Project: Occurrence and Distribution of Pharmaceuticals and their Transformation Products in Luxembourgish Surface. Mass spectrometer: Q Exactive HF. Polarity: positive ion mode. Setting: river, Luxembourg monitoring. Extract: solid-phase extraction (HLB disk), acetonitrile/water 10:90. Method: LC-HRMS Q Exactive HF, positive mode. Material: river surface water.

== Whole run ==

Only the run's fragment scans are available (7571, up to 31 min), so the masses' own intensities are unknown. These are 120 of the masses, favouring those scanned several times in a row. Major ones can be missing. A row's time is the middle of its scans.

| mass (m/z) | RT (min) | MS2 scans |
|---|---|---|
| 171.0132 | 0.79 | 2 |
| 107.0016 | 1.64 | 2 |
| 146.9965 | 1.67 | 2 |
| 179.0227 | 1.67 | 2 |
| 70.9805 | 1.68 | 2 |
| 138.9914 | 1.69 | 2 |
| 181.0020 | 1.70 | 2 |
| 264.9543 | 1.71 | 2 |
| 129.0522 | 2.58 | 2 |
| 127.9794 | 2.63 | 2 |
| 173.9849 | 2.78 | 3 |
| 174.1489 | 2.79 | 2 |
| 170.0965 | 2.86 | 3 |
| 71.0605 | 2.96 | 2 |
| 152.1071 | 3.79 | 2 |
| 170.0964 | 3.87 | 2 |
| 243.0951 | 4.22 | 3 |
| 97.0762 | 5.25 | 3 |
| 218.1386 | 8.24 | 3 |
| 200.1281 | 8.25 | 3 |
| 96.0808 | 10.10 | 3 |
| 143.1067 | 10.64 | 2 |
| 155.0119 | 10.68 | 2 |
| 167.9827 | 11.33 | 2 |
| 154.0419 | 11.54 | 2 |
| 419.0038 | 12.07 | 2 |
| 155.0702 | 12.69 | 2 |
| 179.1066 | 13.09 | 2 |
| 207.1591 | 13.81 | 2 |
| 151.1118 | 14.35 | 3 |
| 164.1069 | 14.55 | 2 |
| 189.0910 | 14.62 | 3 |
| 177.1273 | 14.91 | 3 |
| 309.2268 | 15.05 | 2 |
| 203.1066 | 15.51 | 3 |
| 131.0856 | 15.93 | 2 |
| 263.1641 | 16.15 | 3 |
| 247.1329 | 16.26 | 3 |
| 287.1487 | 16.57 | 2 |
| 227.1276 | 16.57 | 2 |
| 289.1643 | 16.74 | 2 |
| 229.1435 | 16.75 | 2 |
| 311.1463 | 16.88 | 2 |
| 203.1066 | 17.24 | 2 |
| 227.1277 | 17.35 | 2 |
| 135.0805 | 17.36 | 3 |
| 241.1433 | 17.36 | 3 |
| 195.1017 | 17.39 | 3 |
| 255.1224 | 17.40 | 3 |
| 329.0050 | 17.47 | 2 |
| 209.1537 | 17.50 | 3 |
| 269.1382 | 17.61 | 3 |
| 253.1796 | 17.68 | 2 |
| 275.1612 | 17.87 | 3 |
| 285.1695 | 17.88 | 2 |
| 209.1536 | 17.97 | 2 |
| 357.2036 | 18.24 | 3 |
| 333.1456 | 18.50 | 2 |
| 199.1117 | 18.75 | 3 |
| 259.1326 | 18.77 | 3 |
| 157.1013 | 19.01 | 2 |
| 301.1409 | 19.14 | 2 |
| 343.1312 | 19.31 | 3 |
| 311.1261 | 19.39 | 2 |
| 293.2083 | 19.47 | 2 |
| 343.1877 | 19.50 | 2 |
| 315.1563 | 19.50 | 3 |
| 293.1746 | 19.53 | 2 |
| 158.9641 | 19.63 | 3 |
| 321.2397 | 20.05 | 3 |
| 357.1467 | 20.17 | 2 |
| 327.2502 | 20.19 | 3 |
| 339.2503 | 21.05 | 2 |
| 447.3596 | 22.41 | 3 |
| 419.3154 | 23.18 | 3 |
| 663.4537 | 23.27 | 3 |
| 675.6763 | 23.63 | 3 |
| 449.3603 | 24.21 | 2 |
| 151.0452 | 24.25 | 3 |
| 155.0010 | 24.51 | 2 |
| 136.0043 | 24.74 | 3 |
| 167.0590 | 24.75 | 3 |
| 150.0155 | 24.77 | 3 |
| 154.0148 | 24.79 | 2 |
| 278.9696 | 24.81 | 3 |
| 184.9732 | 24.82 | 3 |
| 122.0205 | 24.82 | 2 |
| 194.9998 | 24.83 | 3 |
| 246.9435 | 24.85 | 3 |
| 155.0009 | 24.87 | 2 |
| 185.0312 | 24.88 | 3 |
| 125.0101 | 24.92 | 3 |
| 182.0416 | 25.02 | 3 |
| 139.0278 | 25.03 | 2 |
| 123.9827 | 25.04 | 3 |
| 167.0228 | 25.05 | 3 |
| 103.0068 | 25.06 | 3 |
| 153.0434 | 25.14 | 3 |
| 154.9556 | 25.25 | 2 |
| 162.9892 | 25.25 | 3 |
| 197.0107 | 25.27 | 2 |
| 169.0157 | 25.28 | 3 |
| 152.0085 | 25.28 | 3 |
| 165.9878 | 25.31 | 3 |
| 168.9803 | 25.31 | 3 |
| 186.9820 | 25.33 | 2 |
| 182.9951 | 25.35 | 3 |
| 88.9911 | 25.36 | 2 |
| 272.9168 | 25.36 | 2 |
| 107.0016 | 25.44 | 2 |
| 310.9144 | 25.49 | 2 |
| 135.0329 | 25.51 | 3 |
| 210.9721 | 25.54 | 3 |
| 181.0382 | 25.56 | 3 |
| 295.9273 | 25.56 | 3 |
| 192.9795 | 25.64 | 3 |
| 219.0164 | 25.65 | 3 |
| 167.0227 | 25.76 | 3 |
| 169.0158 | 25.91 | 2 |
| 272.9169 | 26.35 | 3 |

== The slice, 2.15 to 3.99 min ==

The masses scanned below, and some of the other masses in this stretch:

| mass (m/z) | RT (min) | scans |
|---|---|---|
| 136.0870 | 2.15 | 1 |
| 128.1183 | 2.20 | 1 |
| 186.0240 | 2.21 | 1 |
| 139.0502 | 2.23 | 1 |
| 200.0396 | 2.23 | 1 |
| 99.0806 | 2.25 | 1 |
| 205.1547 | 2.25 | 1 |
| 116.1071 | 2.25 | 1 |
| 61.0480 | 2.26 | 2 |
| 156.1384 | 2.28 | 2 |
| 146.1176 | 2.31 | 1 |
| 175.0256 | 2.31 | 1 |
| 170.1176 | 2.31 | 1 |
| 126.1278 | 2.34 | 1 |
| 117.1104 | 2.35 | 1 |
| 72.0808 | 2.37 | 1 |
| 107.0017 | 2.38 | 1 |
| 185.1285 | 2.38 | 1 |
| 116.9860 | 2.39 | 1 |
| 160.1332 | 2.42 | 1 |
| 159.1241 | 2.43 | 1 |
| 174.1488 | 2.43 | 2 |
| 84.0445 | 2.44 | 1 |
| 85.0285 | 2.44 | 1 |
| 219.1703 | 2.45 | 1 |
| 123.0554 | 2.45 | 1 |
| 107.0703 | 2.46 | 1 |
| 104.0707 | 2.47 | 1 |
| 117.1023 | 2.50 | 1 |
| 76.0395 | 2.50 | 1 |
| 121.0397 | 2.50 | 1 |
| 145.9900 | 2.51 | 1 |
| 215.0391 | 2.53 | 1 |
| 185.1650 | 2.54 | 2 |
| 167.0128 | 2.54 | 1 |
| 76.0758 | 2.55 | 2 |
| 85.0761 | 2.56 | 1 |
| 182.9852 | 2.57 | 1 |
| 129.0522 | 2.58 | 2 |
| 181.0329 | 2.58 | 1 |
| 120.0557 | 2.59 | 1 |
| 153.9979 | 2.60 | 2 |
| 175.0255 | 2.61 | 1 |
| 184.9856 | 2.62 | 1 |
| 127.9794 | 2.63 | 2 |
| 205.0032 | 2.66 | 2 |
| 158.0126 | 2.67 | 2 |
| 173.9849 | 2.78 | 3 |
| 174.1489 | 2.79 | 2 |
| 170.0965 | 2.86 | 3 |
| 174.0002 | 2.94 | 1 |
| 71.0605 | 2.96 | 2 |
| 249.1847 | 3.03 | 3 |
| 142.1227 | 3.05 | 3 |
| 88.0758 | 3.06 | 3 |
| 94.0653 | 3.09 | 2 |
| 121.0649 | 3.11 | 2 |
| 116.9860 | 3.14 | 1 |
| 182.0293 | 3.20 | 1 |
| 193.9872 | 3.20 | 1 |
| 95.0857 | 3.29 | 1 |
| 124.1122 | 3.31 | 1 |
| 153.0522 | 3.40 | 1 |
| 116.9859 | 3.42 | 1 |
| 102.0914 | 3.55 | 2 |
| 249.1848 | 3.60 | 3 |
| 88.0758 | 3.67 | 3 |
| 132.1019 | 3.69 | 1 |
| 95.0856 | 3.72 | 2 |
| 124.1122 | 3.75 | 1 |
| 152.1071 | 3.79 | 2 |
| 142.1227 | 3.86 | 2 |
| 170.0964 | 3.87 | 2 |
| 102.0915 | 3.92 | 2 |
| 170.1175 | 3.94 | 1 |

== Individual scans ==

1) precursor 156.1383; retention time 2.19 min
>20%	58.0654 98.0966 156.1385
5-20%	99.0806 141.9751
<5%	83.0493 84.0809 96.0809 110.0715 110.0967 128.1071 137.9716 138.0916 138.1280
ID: The ion is C9H18NO+. May be an in-source fragment.
Assigned peaks: 58.0654 C3H8N+ (C6H10O lost); 98.0966 C6H12N+ (C3H6O lost); 99.0806 C6H11O+ (C3H7N lost); 156.1385 C9H18NO+ precursor

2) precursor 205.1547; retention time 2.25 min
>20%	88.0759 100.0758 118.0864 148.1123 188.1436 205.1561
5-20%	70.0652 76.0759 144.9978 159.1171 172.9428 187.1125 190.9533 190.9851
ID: Ion C9H21N2O3+, likely [M+H]+ of C9H20N2O3; structure open. Class: Carboxylic acids and derivatives.
Assigned peaks: 70.0652 C4H8N+; 76.0759 C3H10NO+; 88.0759 C4H10NO+; 100.0758 C5H10NO+; 118.0864 C5H12NO2+ (C4H9NO lost); 205.1561 C9H21N2O3+ precursor

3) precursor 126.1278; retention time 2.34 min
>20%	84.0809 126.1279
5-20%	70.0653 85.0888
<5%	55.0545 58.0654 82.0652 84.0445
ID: The ion is C8H16N+. Class: Organonitrogen compounds.
Structure candidates for C8H16N [M]+, most likely first: dimethyl-bis(prop-2-enyl)azanium, C=CC[N+](C)(C)CC=C: 0.40; other: 0.60
Assigned peaks: 70.0653 C4H8N+ (C4H8 lost); 84.0809 C5H10N+ (C3H6 lost); 126.1279 C8H16N+ precursor

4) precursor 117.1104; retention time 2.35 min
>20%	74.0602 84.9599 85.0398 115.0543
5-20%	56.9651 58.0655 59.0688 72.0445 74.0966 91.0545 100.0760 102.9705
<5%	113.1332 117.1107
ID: Tentative composition C6H14NO+. What was isolated is the M+1 isotope of that ion.

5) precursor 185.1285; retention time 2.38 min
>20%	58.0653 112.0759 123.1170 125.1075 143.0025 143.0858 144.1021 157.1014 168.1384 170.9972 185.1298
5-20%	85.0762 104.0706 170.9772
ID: The ion is C9H17N2O2+.
Assigned peaks: 58.0653 C3H8N+; 85.0762 C4H9N2+; 104.0706 C4H10NO2+ (C5H7N lost); 112.0759 C6H10NO+ (C3H7NO lost); 125.1075 C7H13N2+ (C2H4O2 lost); 144.1021 C7H14NO2+ (C2H3N lost); 185.1298 C9H17N2O2+ precursor

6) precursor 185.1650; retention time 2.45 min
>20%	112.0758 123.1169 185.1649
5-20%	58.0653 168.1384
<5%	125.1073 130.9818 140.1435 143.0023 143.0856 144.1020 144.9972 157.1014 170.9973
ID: The ion is C10H21N2O+.
Assigned peaks: 58.0653 C3H8N+; 112.0758 C6H10NO+ (C4H11N lost); 123.1169 C9H15+ (CH6N2O lost); 168.1384 C10H18NO+ (NH3 lost); 185.1649 C10H21N2O+ precursor

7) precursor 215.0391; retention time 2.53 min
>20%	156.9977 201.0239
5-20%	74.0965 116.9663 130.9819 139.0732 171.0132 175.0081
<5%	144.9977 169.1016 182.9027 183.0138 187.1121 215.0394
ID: Ranked ion formulas (unconfirmed): C10H7N4S+, score 0.23.

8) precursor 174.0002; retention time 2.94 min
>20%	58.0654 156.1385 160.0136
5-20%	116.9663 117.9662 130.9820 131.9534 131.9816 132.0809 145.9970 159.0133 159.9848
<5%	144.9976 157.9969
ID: Unassigned.

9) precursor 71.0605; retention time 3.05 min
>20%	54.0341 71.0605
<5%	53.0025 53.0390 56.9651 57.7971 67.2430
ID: [M+H]+ of C3H6N2; a weak lead is Aminopropionitrile, N#CCCN or something close to it. Class: Organonitrogen compounds.
Structure candidates for C3H6N2 [M+H]+, most likely first: Aminopropionitrile, N#CCCN: 0.47; other: 0.53
Assigned peaks: 54.0341 C3H4N+ (NH3 lost); 71.0605 C3H7N2+ precursor

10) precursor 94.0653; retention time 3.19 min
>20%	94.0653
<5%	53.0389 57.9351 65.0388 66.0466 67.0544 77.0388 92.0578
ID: The ion is C6H8N+. Class: Benzene and substituted derivatives.
Assigned peaks: 53.0389 C4H5+ (C2H3N lost); 65.0388 C5H5+ (CH3N lost); 67.0544 C5H7+ (HCN lost); 77.0388 C6H5+ (NH3 lost); 94.0653 C6H8N+ precursor

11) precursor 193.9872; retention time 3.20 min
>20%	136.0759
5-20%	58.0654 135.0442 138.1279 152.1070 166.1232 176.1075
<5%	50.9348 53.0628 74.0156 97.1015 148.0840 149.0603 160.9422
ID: Unknown.

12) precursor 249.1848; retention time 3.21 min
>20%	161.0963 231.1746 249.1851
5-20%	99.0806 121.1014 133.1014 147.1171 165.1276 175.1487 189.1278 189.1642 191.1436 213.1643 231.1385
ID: Ion C16H25O2+, likely [M+H]+ of C16H24O2; structure open.
Assigned peaks: 99.0806 C6H11O+; 121.1014 C9H13+; 133.1014 C10H13+; 147.1171 C11H15+; 161.0963 C11H13O+ (C5H12O lost); 165.1276 C11H17O+ (C5H8O lost); 175.1487 C13H19+ (C3H6O2 lost); 189.1278 C13H17O+ (C3H8O lost); 189.1642 C14H21+ (C2H4O2 lost); 191.1436 C13H19O+ (C3H6O lost); 213.1643 C16H21+ (2 H2O lost); 231.1746 C16H23O+ (H2O lost); 249.1851 C16H25O2+ precursor

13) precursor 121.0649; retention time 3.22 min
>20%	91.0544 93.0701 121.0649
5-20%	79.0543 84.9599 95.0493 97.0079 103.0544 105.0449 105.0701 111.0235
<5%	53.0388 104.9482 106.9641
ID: The ion is C8H9O+.
Assigned peaks: 53.0388 C4H5+ (C4H4O lost); 79.0543 C6H7+ (C2H2O lost); 91.0544 C7H7+ (CH2O lost); 93.0701 C7H9+ (CO lost); 95.0493 C6H7O+ (C2H2 lost); 103.0544 C8H7+ (H2O lost); 121.0649 C8H9O+ precursor

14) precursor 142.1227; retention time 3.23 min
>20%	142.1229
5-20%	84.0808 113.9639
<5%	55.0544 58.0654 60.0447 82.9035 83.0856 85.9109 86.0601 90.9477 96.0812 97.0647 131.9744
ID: The ion is C8H16NO+.
Structure candidates for C8H15NO [M+H]+, most likely first: Pelletierine, CC(=O)CC1CCCCN1: 0.21; 6,6-dimethylazepan-4-one, CC1(C)CNCCC(=O)C1: 0.04; N-Cyclohexylacetamide, CC(=O)NC1CCCCC1: 0.03; other: 0.72
Assigned peaks: 55.0544 C4H7+ (C4H9NO lost); 58.0654 C3H8N+ (C5H8O lost); 60.0447 C2H6NO+ (C6H10 lost); 83.0856 C6H11+ (C2H5NO lost); 84.0808 C5H10N+ (C3H6O lost); 86.0601 C4H8NO+ (C4H8 lost); 96.0812 C6H10N+ (C2H6O lost); 97.0647 C6H9O+ (C2H7N lost); 142.1229 C8H16NO+ precursor

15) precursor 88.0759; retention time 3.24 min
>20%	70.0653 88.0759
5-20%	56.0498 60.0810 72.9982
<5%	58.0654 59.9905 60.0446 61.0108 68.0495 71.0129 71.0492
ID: The ion is C4H10NO+.
Assigned peaks: 56.0498 C3H6N+ (CH4O lost); 58.0654 C3H8N+ (CH2O lost); 60.0446 C2H6NO+ (C2H4 lost); 60.0810 C3H10N+ (CO lost); 70.0653 C4H8N+ (H2O lost); 71.0492 C4H7O+ (NH3 lost); 88.0759 C4H10NO+ precursor

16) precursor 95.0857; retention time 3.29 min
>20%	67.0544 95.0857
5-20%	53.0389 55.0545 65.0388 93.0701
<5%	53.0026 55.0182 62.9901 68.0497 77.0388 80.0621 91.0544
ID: The ion is C7H11+.
Assigned peaks: 53.0389 C4H5+ (C3H6 lost); 55.0545 C4H7+ (C3H4 lost); 65.0388 C5H5+ (C2H6 lost); 67.0544 C5H7+ (C2H4 lost); 95.0857 C7H11+ precursor

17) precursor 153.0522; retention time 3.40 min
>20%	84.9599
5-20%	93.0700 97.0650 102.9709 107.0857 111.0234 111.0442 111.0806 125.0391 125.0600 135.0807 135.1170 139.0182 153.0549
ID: Tentative composition C6H10NaO3+. Another ion of the same compound would help confirm this. Some main peaks are unassigned, so the spectrum may be mixed.

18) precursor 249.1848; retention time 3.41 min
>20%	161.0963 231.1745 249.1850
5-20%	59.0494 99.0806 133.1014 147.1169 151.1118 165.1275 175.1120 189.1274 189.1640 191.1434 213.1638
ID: Ion C16H25O2+, likely [M+H]+ of C16H24O2; structure open.
Assigned peaks: 59.0494 C3H7O+; 99.0806 C6H11O+; 133.1014 C10H13+; 147.1169 C11H15+; 151.1118 C10H15O+ (C6H10O lost); 161.0963 C11H13O+ (C5H12O lost); 165.1275 C11H17O+ (C5H8O lost); 175.1120 C12H15O+ (C4H10O lost); 189.1274 C13H17O+ (C3H8O lost); 189.1640 C14H21+ (C2H4O2 lost); 191.1434 C13H19O+ (C3H6O lost); 213.1638 C16H21+ (2 H2O lost); 231.1745 C16H23O+ (H2O lost); 249.1850 C16H25O2+ precursor

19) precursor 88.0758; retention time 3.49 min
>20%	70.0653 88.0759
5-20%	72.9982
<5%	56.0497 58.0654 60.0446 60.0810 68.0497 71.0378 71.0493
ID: Ion C4H10NO+, likely [M+H]+ of C4H9NO; structure open.
Structure candidates for C4H9NO [M+H]+, most likely first: 3-iminobutan-2-ol, CC(=N)C(C)O: 0.07; 4-iminobutan-2-ol, CC(O)CC=N: 0.07; 4-iminobutan-1-ol, N=CCCCO: 0.05; other: 0.81
Assigned peaks: 56.0497 C3H6N+ (CH4O lost); 58.0654 C3H8N+ (CH2O lost); 60.0446 C2H6NO+ (C2H4 lost); 60.0810 C3H10N+ (CO lost); 70.0653 C4H8N+ (H2O lost); 71.0493 C4H7O+ (NH3 lost); 88.0759 C4H10NO+ precursor

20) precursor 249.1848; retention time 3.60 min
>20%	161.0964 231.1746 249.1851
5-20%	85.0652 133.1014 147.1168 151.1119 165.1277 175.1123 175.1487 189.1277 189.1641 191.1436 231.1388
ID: Ion C16H25O2+, likely [M+H]+ of C16H24O2; structure open.
Assigned peaks: 85.0652 C5H9O+; 133.1014 C10H13+; 147.1168 C11H15+; 151.1119 C10H15O+ (C6H10O lost); 161.0964 C11H13O+ (C5H12O lost); 165.1277 C11H17O+ (C5H8O lost); 175.1123 C12H15O+ (C4H10O lost); 175.1487 C13H19+ (C3H6O2 lost); 189.1277 C13H17O+ (C3H8O lost); 189.1641 C14H21+ (C2H4O2 lost); 191.1436 C13H19O+ (C3H6O lost); 231.1746 C16H23O+ (H2O lost); 249.1851 C16H25O2+ precursor

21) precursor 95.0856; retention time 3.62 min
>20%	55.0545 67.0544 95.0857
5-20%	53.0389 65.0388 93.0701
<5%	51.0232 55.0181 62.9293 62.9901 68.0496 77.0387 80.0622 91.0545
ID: The ion is C7H11+.
Assigned peaks: 53.0389 C4H5+ (C3H6 lost); 55.0545 C4H7+ (C3H4 lost); 65.0388 C5H5+ (C2H6 lost); 67.0544 C5H7+ (C2H4 lost); 95.0857 C7H11+ precursor

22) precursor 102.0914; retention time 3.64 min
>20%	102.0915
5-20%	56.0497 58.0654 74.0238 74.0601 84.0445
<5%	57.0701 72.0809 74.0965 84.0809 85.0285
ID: The ion is C5H12NO+.
Assigned peaks: 56.0497 C3H6N+ (C2H6O lost); 57.0701 C4H9+ (CH3NO lost); 58.0654 C3H8N+ (C2H4O lost); 72.0809 C4H10N+ (CH2O lost); 74.0601 C3H8NO+ (C2H4 lost); 74.0965 C4H12N+ (CO lost); 84.0809 C5H10N+ (H2O lost); 102.0915 C5H12NO+ precursor

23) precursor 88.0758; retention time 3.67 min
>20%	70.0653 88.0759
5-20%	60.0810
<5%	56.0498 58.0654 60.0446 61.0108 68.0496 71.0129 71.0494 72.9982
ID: Ion C4H10NO+, likely [M+H]+ of C4H9NO; structure open.
Structure candidates for C4H9NO [M+H]+, most likely first: 2-methylazetidin-2-ol, CC1(O)CCN1: 0.04; 3-aminobut-3-en-2-ol, C=C(N)C(C)O: 0.04; 1-imino-2-methylpropan-2-ol, CC(C)(O)C=N: 0.03; other: 0.89
Assigned peaks: 56.0498 C3H6N+ (CH4O lost); 58.0654 C3H8N+ (CH2O lost); 60.0446 C2H6NO+ (C2H4 lost); 60.0810 C3H10N+ (CO lost); 70.0653 C4H8N+ (H2O lost); 71.0494 C4H7O+ (NH3 lost); 88.0759 C4H10NO+ precursor

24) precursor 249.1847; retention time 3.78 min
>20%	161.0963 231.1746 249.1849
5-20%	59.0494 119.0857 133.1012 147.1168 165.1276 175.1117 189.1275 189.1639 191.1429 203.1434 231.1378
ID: Ion C16H25O2+, likely [M+H]+ of C16H24O2; structure open.
Assigned peaks: 59.0494 C3H7O+; 119.0857 C9H11+; 133.1012 C10H13+; 147.1168 C11H15+; 161.0963 C11H13O+ (C5H12O lost); 165.1276 C11H17O+ (C5H8O lost); 175.1117 C12H15O+ (C4H10O lost); 189.1275 C13H17O+ (C3H8O lost); 189.1639 C14H21+ (C2H4O2 lost); 191.1429 C13H19O+ (C3H6O lost); 203.1434 C14H19O+ (C2H6O lost); 231.1746 C16H23O+ (H2O lost); 249.1849 C16H25O2+ precursor

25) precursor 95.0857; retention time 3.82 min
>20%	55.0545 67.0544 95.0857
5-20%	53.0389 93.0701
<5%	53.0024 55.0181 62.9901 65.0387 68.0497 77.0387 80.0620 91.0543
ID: The ion is C7H11+.
Assigned peaks: 53.0389 C4H5+ (C3H6 lost); 55.0545 C4H7+ (C3H4 lost); 65.0387 C5H5+ (C2H6 lost); 67.0544 C5H7+ (C2H4 lost); 95.0857 C7H11+ precursor

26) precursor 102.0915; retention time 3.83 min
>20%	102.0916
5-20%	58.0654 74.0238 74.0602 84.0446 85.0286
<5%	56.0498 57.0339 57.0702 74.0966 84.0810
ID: The ion is C5H12NO+.
Assigned peaks: 56.0498 C3H6N+ (C2H6O lost); 57.0702 C4H9+ (CH3NO lost); 58.0654 C3H8N+ (C2H4O lost); 74.0602 C3H8NO+ (C2H4 lost); 74.0966 C4H12N+ (CO lost); 84.0810 C5H10N+ (H2O lost); 102.0916 C5H12NO+ precursor

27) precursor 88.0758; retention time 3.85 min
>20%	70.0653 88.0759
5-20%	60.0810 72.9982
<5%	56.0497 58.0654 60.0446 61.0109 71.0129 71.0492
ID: Ion C4H10NO+, likely [M+H]+ of C4H9NO; structure open.
Structure candidates for C4H9NO [M+H]+, most likely first: 3-iminobutan-2-ol, CC(=N)C(C)O: 0.07; 4-iminobutan-2-ol, CC(O)CC=N: 0.07; 4-iminobutan-1-ol, N=CCCCO: 0.05; other: 0.81
Assigned peaks: 56.0497 C3H6N+ (CH4O lost); 58.0654 C3H8N+ (CH2O lost); 60.0446 C2H6NO+ (C2H4 lost); 60.0810 C3H10N+ (CO lost); 70.0653 C4H8N+ (H2O lost); 71.0492 C4H7O+ (NH3 lost); 88.0759 C4H10NO+ precursor

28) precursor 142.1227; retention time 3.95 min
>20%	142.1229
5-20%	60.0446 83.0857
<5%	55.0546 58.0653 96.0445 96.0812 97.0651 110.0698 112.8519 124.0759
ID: Ion C8H16NO+, likely [M+H]+ of C8H15NO; structure open.
Structure candidates for C8H15NO [M+H]+, most likely first: N-Cyclohexylacetamide, CC(=O)NC1CCCCC1: 0.42; N-hex-5-enylacetamide, C=CCCCCNC(C)=O (in silico): 0.04; other: 0.54
Assigned peaks: 55.0546 C4H7+ (C4H9NO lost); 58.0653 C3H8N+ (C5H8O lost); 60.0446 C2H6NO+ (C6H10 lost); 83.0857 C6H11+ (C2H5NO lost); 96.0812 C6H10N+ (C2H6O lost); 97.0651 C6H9O+ (C2H7N lost); 142.1229 C8H16NO+ precursor

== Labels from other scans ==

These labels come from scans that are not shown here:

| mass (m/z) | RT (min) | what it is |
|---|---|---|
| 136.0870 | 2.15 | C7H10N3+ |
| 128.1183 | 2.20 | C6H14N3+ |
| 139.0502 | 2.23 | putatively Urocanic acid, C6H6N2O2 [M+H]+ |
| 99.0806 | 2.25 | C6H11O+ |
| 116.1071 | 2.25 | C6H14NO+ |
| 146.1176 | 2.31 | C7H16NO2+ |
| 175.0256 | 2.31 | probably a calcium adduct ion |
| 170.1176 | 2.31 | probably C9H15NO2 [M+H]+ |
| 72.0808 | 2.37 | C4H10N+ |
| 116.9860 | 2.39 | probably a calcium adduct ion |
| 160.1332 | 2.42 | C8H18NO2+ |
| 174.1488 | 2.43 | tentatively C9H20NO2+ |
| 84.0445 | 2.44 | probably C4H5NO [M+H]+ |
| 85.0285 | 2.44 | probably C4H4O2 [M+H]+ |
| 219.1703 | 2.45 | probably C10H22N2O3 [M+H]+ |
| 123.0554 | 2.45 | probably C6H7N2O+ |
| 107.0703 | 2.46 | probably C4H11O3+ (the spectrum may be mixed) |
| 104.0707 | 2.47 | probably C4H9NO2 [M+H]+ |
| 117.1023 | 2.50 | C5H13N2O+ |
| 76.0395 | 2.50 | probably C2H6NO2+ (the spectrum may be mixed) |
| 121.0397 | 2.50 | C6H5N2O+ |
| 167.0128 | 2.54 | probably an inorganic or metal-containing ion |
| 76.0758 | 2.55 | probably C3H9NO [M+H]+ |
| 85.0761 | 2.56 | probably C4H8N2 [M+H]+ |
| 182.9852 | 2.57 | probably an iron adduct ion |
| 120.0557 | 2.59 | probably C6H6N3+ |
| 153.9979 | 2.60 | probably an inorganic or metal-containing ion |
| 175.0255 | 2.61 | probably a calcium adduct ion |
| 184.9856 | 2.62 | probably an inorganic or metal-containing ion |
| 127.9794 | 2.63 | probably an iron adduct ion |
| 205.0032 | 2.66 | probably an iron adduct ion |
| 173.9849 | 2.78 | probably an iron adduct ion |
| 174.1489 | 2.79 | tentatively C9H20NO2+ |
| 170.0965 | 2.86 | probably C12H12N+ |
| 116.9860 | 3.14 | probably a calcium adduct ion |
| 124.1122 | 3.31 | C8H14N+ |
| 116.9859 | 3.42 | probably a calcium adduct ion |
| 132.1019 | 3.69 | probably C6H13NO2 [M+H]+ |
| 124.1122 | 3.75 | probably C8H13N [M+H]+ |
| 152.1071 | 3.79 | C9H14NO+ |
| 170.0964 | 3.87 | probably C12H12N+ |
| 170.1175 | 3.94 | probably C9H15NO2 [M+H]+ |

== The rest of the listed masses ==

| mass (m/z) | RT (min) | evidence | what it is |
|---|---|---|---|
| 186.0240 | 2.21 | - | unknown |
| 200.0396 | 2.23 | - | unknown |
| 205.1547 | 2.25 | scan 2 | probably C9H20N2O3 [M+H]+ |
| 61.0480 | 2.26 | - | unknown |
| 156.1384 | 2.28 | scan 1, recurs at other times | C9H18NO+ (perhaps background, or a peak's tail) |
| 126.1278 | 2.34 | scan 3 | C8H16N+ |
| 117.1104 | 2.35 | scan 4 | perhaps an isotope peak of C6H14NO+ |
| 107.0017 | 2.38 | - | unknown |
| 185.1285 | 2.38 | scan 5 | C9H17N2O2+ |
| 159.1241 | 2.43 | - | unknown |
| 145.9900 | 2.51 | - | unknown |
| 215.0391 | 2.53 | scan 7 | unknown |
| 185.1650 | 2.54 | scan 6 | C10H21N2O+ |
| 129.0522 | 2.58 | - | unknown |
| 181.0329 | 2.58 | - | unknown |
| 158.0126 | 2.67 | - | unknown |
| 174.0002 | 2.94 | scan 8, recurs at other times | unknown (perhaps background, or a peak's tail) |
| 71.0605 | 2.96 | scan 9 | tentatively Aminopropionitrile or an isomer, C3H6N2 [M+H]+ |
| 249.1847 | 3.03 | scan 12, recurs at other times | probably C16H24O2 [M+H]+ (perhaps background, or a peak's tail) |
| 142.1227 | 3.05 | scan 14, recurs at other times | C8H16NO+ (perhaps background, or a peak's tail) |
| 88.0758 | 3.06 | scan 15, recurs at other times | C4H10NO+ (perhaps background, or a peak's tail) |
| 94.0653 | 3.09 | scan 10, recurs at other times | C6H8N+ (perhaps background, or a peak's tail) |
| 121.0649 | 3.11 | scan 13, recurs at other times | C8H9O+ (perhaps background, or a peak's tail) |
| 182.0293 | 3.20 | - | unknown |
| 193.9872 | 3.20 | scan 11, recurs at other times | unknown (perhaps background, or a peak's tail) |
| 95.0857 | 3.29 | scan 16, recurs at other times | C7H11+ (perhaps background, or a peak's tail) |
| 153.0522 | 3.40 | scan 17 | tentatively C6H10NaO3+ (the spectrum may be mixed) |
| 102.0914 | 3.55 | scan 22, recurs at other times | C5H12NO+ (perhaps background, or a peak's tail) |
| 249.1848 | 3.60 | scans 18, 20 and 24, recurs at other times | probably C16H24O2 [M+H]+ (perhaps background, or a peak's tail) |
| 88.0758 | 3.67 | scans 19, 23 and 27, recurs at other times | probably C4H9NO [M+H]+ (perhaps background, or a peak's tail) |
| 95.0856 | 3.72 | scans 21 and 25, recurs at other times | C7H11+ (perhaps background, or a peak's tail) |
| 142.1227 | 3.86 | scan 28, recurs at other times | probably C8H15NO [M+H]+ (perhaps background, or a peak's tail) |
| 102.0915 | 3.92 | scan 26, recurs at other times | C5H12NO+ (perhaps background, or a peak's tail) |